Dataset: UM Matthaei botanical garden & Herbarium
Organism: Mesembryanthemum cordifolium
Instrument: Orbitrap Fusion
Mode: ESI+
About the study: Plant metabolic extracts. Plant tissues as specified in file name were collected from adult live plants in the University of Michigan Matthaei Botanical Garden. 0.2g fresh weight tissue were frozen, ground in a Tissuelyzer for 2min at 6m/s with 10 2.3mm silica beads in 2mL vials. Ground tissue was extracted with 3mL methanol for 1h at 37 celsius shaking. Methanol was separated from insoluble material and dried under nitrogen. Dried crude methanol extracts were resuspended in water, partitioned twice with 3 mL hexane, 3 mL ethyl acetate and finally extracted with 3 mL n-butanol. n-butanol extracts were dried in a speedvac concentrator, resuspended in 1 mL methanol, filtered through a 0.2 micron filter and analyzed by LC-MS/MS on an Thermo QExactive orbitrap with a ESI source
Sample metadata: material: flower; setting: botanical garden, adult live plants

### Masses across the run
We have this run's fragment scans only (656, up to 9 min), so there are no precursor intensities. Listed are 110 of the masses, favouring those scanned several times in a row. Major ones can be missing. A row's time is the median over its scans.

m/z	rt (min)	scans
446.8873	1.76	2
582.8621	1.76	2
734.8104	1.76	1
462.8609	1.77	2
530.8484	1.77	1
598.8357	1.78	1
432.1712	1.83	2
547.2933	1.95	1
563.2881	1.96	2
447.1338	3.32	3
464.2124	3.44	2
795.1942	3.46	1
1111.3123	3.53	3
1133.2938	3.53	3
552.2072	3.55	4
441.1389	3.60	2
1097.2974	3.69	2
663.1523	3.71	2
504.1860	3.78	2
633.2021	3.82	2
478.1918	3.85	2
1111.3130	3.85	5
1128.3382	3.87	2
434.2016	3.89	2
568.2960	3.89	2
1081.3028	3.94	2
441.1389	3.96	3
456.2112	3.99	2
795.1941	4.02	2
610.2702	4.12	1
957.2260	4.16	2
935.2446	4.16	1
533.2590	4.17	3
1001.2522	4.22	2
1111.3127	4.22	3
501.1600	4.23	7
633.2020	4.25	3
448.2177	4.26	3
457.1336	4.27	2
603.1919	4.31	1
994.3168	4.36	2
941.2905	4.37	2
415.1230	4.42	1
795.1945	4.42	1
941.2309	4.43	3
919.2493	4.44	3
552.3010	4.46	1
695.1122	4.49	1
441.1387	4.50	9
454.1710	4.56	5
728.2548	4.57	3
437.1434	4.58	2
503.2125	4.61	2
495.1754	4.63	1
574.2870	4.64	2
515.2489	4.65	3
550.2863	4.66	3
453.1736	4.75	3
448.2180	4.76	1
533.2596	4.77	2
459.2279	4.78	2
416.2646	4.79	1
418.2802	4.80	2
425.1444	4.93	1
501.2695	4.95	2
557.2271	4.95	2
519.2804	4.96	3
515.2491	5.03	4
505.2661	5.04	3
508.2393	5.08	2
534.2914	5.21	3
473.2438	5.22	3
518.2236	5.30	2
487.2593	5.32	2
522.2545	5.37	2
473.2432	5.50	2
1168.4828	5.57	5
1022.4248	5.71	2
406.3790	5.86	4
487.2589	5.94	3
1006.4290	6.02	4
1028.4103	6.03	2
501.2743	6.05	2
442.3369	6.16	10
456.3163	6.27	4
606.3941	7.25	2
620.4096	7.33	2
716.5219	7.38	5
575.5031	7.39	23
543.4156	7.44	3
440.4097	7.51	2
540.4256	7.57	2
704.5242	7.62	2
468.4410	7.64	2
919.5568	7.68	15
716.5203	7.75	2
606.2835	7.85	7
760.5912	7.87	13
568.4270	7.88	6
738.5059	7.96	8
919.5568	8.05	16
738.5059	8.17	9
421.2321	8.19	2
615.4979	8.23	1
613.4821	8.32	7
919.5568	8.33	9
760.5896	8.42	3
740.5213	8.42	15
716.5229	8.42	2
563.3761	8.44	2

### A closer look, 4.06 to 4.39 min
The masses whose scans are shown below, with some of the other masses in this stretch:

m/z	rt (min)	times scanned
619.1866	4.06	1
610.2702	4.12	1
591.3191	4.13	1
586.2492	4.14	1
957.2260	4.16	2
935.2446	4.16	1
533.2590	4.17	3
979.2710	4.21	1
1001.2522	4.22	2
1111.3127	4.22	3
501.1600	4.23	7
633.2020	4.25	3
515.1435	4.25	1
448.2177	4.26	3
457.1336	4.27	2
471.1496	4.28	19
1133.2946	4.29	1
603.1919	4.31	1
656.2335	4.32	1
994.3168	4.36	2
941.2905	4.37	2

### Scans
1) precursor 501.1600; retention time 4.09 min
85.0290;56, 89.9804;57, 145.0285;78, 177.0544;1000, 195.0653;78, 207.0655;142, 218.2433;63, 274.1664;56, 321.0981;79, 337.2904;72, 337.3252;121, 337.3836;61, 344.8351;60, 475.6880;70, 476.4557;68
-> Composition C22H29O13+; not identified further.

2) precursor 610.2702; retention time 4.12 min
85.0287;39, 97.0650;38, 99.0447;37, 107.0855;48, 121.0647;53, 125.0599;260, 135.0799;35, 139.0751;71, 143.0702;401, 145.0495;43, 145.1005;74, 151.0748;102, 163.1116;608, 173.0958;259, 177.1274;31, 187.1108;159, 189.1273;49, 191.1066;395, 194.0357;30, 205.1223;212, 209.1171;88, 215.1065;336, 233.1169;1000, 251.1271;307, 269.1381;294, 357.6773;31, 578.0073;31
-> Likely formula C26H40O15 ([M+NH4]+, ion C26H44NO15+).

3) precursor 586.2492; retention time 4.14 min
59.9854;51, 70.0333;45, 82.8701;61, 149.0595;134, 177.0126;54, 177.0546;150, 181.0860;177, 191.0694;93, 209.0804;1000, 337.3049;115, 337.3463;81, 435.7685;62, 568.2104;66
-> Likely formula C27H36O13 ([M+NH4]+, ion C27H40NO13+). A better scan would help confirm this.
Ranked candidates for C27H36O13 [M+NH4]+: Citrusin B, COc1cc(C(O)C(CO)Oc2c(OC)cc(C=CCO)cc2OC)ccc1OC1OC(CO)C(O)C(O)C1O: 4%; COc1cc(C(OC2OC(CO)C(O)C(O)C2O)C(CO)Oc2c(OC)cc(CC=CO)cc2OC)ccc1O: 4%; COc1cc(CCCO)cc2c1OC(CO)C(c1cc(OC)c(OC3OC(CO)C(O)C(O)C3O)c(OC)c1)O2 (in silico): 3%; not listed: 89%

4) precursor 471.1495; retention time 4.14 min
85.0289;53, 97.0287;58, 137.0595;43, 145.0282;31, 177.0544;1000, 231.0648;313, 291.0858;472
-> Composition C21H27O12+; not identified further.

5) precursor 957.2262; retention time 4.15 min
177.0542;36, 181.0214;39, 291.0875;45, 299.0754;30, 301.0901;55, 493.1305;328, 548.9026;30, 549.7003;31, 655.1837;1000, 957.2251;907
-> Likely formula C42H46O24 ([M+Na]+, ion C42H46NaO24+).
Ranked candidates for C42H46O24 [M+Na]+: O=C(C=Cc1ccc(O)cc1)OCC1OC(OC2C(OC3C(Oc4c(-c5ccc(O)c(O)c5)oc5cc(O)cc(O)c5c4=O)OC(CO)C(O)C3O)OC(CO)C(O)C2O)C(O)C(O)C1O: 9%; CC1OC(OCC2OC(Oc3c(-c4ccc(O)c(O)c4)oc4cc(O)cc(O)c4c3=O)C(OC(=O)C=Cc3ccc(O)c(O)c3)C(O)C2O)C(O)C(OC2OC(CO)C(O)C(O)C2O)C1O (in silico): 4%; COc1cc(C=CC(=O)OCC2OC(Oc3c(-c4ccc(O)c(O)c4)oc4cc(O)cc(O)c4c3=O)C(OC3OC(CO)C(O)C(OC4OCC(O)C(O)C4O)C3O)C(O)C2O)ccc1O (in silico): 3%; not listed: 84%

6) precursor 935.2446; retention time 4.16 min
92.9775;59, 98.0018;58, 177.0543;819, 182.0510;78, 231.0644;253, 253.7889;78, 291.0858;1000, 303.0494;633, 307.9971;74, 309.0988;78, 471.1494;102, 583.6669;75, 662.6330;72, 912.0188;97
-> Appears at about the same time as scan 5, and together they fit one molecule, C42H46O24, as [M+Na]+ there and [M+H]+ here. That would make the ion C42H47O24+.

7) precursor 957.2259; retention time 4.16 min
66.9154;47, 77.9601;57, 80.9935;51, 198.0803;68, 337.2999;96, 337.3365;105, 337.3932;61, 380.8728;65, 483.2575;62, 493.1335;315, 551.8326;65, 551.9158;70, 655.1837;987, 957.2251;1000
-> Best ion formula, uncertain: C42H46NaO24+.
Ranked candidates for C42H46O24 [M+Na]+: O=C(C=Cc1ccc(O)cc1)OCC1OC(OC2C(OC3C(Oc4c(-c5ccc(O)c(O)c5)oc5cc(O)cc(O)c5c4=O)OC(CO)C(O)C3O)OC(CO)C(O)C2O)C(O)C(O)C1O: 8%; CC1OC(OCC2OC(Oc3c(-c4ccc(O)c(O)c4)oc4cc(O)cc(O)c4c3=O)C(OC(=O)C=Cc3ccc(O)c(O)c3)C(O)C2O)C(O)C(OC2OC(CO)C(O)C(O)C2O)C1O (in silico): 4%; not listed: 88%

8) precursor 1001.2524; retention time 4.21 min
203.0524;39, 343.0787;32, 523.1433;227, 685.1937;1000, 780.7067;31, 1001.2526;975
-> [M+Na]+ of C44H50O25; a weak lead is COc1cc(C=CC(=O)OCC2OC(OC3C(Oc4c(-c5ccc(O)cc5)oc5cc(OC6OC(CO)C(O)C(O)C6O)cc(O)c5c4=O)OC(CO)C(O)C3O)C(O)C(O)C2O)cc(OC)c1O or something close to it. A better scan would help confirm this.
Ranked candidates for C44H50O25 [M+Na]+: COc1cc(C=CC(=O)OCC2OC(OC3C(Oc4c(-c5ccc(O)cc5)oc5cc(OC6OC(CO)C(O)C(O)C6O)cc(O)c5c4=O)OC(CO)C(O)C3O)C(O)C(O)C2O)cc(OC)c1O: 22%; COc1cc(C=CC(=O)OCC2OC(Oc3c(-c4ccc(O)cc4)oc4cc(OC5OC(CO)C(O)C(O)C5O)cc(O)c4c3=O)C(OC3OC(CO)C(O)C(O)C3O)C(O)C2O)cc(OC)c1O: 5%; COc1cc(C=CC(=O)OC2C(OCC3OC(Oc4cc(O)c5c(=O)c(OC6OC(CO)C(O)C(O)C6O)c(-c6ccc(O)cc6)oc5c4)C(O)C(O)C3O)OC(CO)C(O)C2O)cc(OC)c1O: 4%; not listed: 69%

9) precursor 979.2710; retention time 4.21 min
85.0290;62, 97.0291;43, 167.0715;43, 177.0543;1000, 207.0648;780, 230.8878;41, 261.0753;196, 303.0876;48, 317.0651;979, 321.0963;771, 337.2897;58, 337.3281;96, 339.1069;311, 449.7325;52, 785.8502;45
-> Comes out with scan 8, and together they fit one molecule, C44H50O25, as [M+Na]+ there and [M+H]+ here. Going by this scan only: [M+H]+ of C44H50O25; a weak lead is COc1cc(C=CC(=O)OCC2OC(OC3C(Oc4c(-c5ccc(O)c(OC)c5)oc5cc(OC6OC(CO)C(O)C(O)C6O)cc(O)c5c4=O)OC(CO)C(O)C3O)C(O)C(O)C2O)ccc1O or something close to it.
Ranked candidates: COc1cc(C=CC(=O)OCC2OC(OC3C(Oc4c(-c5ccc(O)c(OC)c5)oc5cc(OC6OC(CO)C(O)C(O)C6O)cc(O)c5c4=O)OC(CO)C(O)C3O)C(O)C(O)C2O)ccc1O as [M+H]+: 22%; COc1cc(C=CC(=O)OCC2OC(Oc3cc4c(OC5OC(CO)C(O)C(O)C5O)cc(O)cc4[o+]c3-c3cc(O)c(O)c(OC)c3)C(OC3OC(CO)C(O)C(O)C3O)C(O)C2O)ccc1O as [M]+ (in silico): 4%; not listed: 74%

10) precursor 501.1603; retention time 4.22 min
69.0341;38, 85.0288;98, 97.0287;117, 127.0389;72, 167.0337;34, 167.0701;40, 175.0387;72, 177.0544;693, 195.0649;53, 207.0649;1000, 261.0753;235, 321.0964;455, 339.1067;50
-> Composition C22H29O13+; not identified further.

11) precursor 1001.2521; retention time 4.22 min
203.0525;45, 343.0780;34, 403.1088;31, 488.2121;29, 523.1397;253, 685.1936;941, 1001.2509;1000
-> Likely formula C44H50O25 ([M+Na]+, ion C44H50NaO25+).

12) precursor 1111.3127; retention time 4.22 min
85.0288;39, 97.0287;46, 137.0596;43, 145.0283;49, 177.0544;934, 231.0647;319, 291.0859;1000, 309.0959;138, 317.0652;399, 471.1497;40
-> [M+H]+ of C49H58O29; a weak lead is COc1cc(C=CC(=O)OCC2OC(Oc3c(-c4ccc(OC5OC(CO)C(O)C(O)C5O)cc4)oc4cc(OC5OC(CO)C(OC6OC(CO)C(O)C(O)C6O)C(O)C5O)cc(O)c4c3=O)C(O)C(O)C2O)ccc1O or something close to it.

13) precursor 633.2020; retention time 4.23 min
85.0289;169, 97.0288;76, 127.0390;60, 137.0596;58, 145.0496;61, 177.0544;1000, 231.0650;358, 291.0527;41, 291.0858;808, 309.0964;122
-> Losses from the precursor: C12H20O10 to 309.0964. Best ion formula, uncertain: C27H37O17+.

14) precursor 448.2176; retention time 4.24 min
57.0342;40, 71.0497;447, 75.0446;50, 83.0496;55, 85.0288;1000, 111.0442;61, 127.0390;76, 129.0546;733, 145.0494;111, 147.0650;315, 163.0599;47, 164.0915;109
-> [M+NH4]+ of C20H30O10; a weak lead is CC1OC(OC2C(O)C(CO)OC(OCCc3ccccc3)C2O)C(O)C(O)C1O or something close to it.

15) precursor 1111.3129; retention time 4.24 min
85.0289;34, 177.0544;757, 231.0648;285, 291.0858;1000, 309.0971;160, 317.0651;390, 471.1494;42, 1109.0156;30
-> [M+H]+ of C49H58O29; a weak lead is COc1cc(C=CC(=O)OCC2OC(Oc3c(-c4ccc(OC5OC(CO)C(O)C(O)C5O)cc4)oc4cc(OC5OC(CO)C(OC6OC(CO)C(O)C(O)C6O)C(O)C5O)cc(O)c4c3=O)C(O)C(O)C2O)ccc1O or something close to it.

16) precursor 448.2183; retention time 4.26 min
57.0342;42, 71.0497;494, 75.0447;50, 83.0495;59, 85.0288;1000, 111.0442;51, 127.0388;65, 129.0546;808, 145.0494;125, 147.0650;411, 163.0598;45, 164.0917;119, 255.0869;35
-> [M+NH4]+ of C20H30O10; a weak lead is CC1OC(OC2C(O)C(CO)OC(OCCc3ccccc3)C2O)C(O)C(O)C1O or something close to it. Class: Organooxygen compounds.

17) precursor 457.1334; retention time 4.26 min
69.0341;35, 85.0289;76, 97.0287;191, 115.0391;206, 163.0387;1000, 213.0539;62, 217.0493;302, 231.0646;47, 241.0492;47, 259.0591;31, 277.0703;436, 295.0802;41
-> Composition C20H25O12+; not identified further.

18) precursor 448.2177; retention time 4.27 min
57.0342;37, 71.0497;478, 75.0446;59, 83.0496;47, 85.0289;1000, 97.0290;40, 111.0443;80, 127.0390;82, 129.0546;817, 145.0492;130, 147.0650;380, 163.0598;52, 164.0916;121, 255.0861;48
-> [M+NH4]+ of C20H30O10; a weak lead is CC1OC(OC2C(O)C(CO)OC(OCCc3ccccc3)C2O)C(O)C(O)C1O or something close to it. Class: Organooxygen compounds.

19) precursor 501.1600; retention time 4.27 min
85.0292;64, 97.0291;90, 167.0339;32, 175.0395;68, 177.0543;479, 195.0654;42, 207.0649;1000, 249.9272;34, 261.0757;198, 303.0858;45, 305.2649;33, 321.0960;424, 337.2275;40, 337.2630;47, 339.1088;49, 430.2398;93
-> Losses from the precursor: C6H12O6 to 321.0960, C12H20O10 to 177.0543. [M+H-H2O]+ of C22H30O14; probably Arillatose B, COc1cc(C=CC(=O)OCC2OC(OC3(CO)OC(CO)C(O)C3O)C(O)C(O)C2O)ccc1O or a near isomer.

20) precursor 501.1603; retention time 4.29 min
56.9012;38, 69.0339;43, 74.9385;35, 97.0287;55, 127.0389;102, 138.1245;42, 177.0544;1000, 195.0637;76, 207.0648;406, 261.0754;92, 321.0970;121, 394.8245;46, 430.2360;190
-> Losses from the precursor: C6H12O6 to 321.0970, C12H20O10 to 177.0544. [M+H-H2O]+ of C22H30O14; probably Arillatose B, COc1cc(C=CC(=O)OCC2OC(OC3(CO)OC(CO)C(O)C3O)C(O)C(O)C2O)ccc1O or a near isomer.

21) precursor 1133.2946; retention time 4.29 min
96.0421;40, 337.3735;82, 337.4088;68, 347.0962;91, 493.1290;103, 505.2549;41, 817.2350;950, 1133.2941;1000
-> Elutes with scan 12, and the two masses fit one molecule, C49H58O29, as [M+H]+ there and [M+Na]+ here. [M+Na]+ of C49H58O29; a weak lead is COc1cc(C=CC(=O)OCC2OC(Oc3c(-c4ccc(OC5OC(CO)C(O)C(O)C5O)cc4)oc4cc(OC5OC(CO)C(OC6OC(CO)C(O)C(O)C6O)C(O)C5O)cc(O)c4c3=O)C(O)C(O)C2O)ccc1O or something close to it. Class: Flavonoids. Another ion of the same compound would help confirm this.

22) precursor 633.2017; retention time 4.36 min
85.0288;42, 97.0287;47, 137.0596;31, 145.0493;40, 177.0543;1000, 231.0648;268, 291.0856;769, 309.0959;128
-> Losses from the precursor: C12H20O10 to 309.0959. Best ion formula, uncertain: C27H37O17+.

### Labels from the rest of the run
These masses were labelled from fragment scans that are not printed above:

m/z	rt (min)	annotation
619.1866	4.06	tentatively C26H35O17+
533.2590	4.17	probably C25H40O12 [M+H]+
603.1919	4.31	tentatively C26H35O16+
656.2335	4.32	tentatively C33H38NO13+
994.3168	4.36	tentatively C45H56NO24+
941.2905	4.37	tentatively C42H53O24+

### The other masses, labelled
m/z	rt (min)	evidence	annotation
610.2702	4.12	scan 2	probably C26H40O15 [M+NH4]+
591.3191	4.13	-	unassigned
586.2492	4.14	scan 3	probably C27H36O13 [M+NH4]+
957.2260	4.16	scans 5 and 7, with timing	probably [M+Na]+ of the molecule that gives 935.2446 (C42H46O24)
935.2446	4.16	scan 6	probably C42H46O24 [M+H]+
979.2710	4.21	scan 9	tentatively COc1cc(C=CC(=O)OCC2OC(OC3C(Oc4c(-c5ccc(O)c(OC)c5)oc5cc(OC6OC(CO)C(O)C(O)C6O)cc(O)c5c4=O)OC(CO)C(O)C3O)C(O)C(O)C2O)ccc1O or an isomer, C44H50O25 [M+H]+
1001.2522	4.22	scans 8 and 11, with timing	tentatively COc1cc(C=CC(=O)OCC2OC(OC3C(Oc4c(-c5ccc(O)cc5)oc5cc(OC6OC(CO)C(O)C(O)C6O)cc(O)c5c4=O)OC(CO)C(O)C3O)C(O)C(O)C2O)cc(OC)c1O or an isomer, C44H50O25 [M+Na]+, though it may just be [M+Na]+ of the molecule that gives 979.2710 (C44H50O25)
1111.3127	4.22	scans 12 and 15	tentatively COc1cc(C=CC(=O)OCC2OC(Oc3c(-c4ccc(OC5OC(CO)C(O)C(O)C5O)cc4)oc4cc(OC5OC(CO)C(OC6OC(CO)C(O)C(O)C6O)C(O)C5O)cc(O)c4c3=O)C(O)C(O)C2O)ccc1O or an isomer, C49H58O29 [M+H]+
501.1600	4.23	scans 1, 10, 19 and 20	likely Arillatose B or an isomer, C22H30O14 [M+H-H2O]+
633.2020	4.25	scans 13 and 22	tentatively C27H37O17+
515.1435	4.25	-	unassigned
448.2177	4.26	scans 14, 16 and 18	tentatively CC1OC(OC2C(O)C(CO)OC(OCCc3ccccc3)C2O)C(O)C(O)C1O or an isomer, C20H30O10 [M+NH4]+
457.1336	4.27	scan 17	C20H25O12+
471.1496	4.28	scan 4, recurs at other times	C21H27O12+ (perhaps background, or a peak's tail)
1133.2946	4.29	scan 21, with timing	probably [M+Na]+ of the molecule that gives 1111.3127 (C49H58O29)

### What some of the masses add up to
- At 4.16 min, 2 masses probably come from one molecule, C42H46O24: 935.2446 [M+H]+ and 957.2260 [M+Na]+.
- At 4.22 min, 2 masses probably come from one molecule, tentatively COc1cc(C=CC(=O)OCC2OC(Oc3c(-c4ccc(OC5OC(CO)C(O)C(O)C5O)cc4)oc4cc(OC5OC(CO)C(OC6OC(CO)C(O)C(O)C6O)C(O)C5O)cc(O)c4c3=O)C(O)C(O)C2O)ccc1O or an isomer (C49H58O29): 1111.3127 [M+H]+ and 1133.2946 [M+Na]+.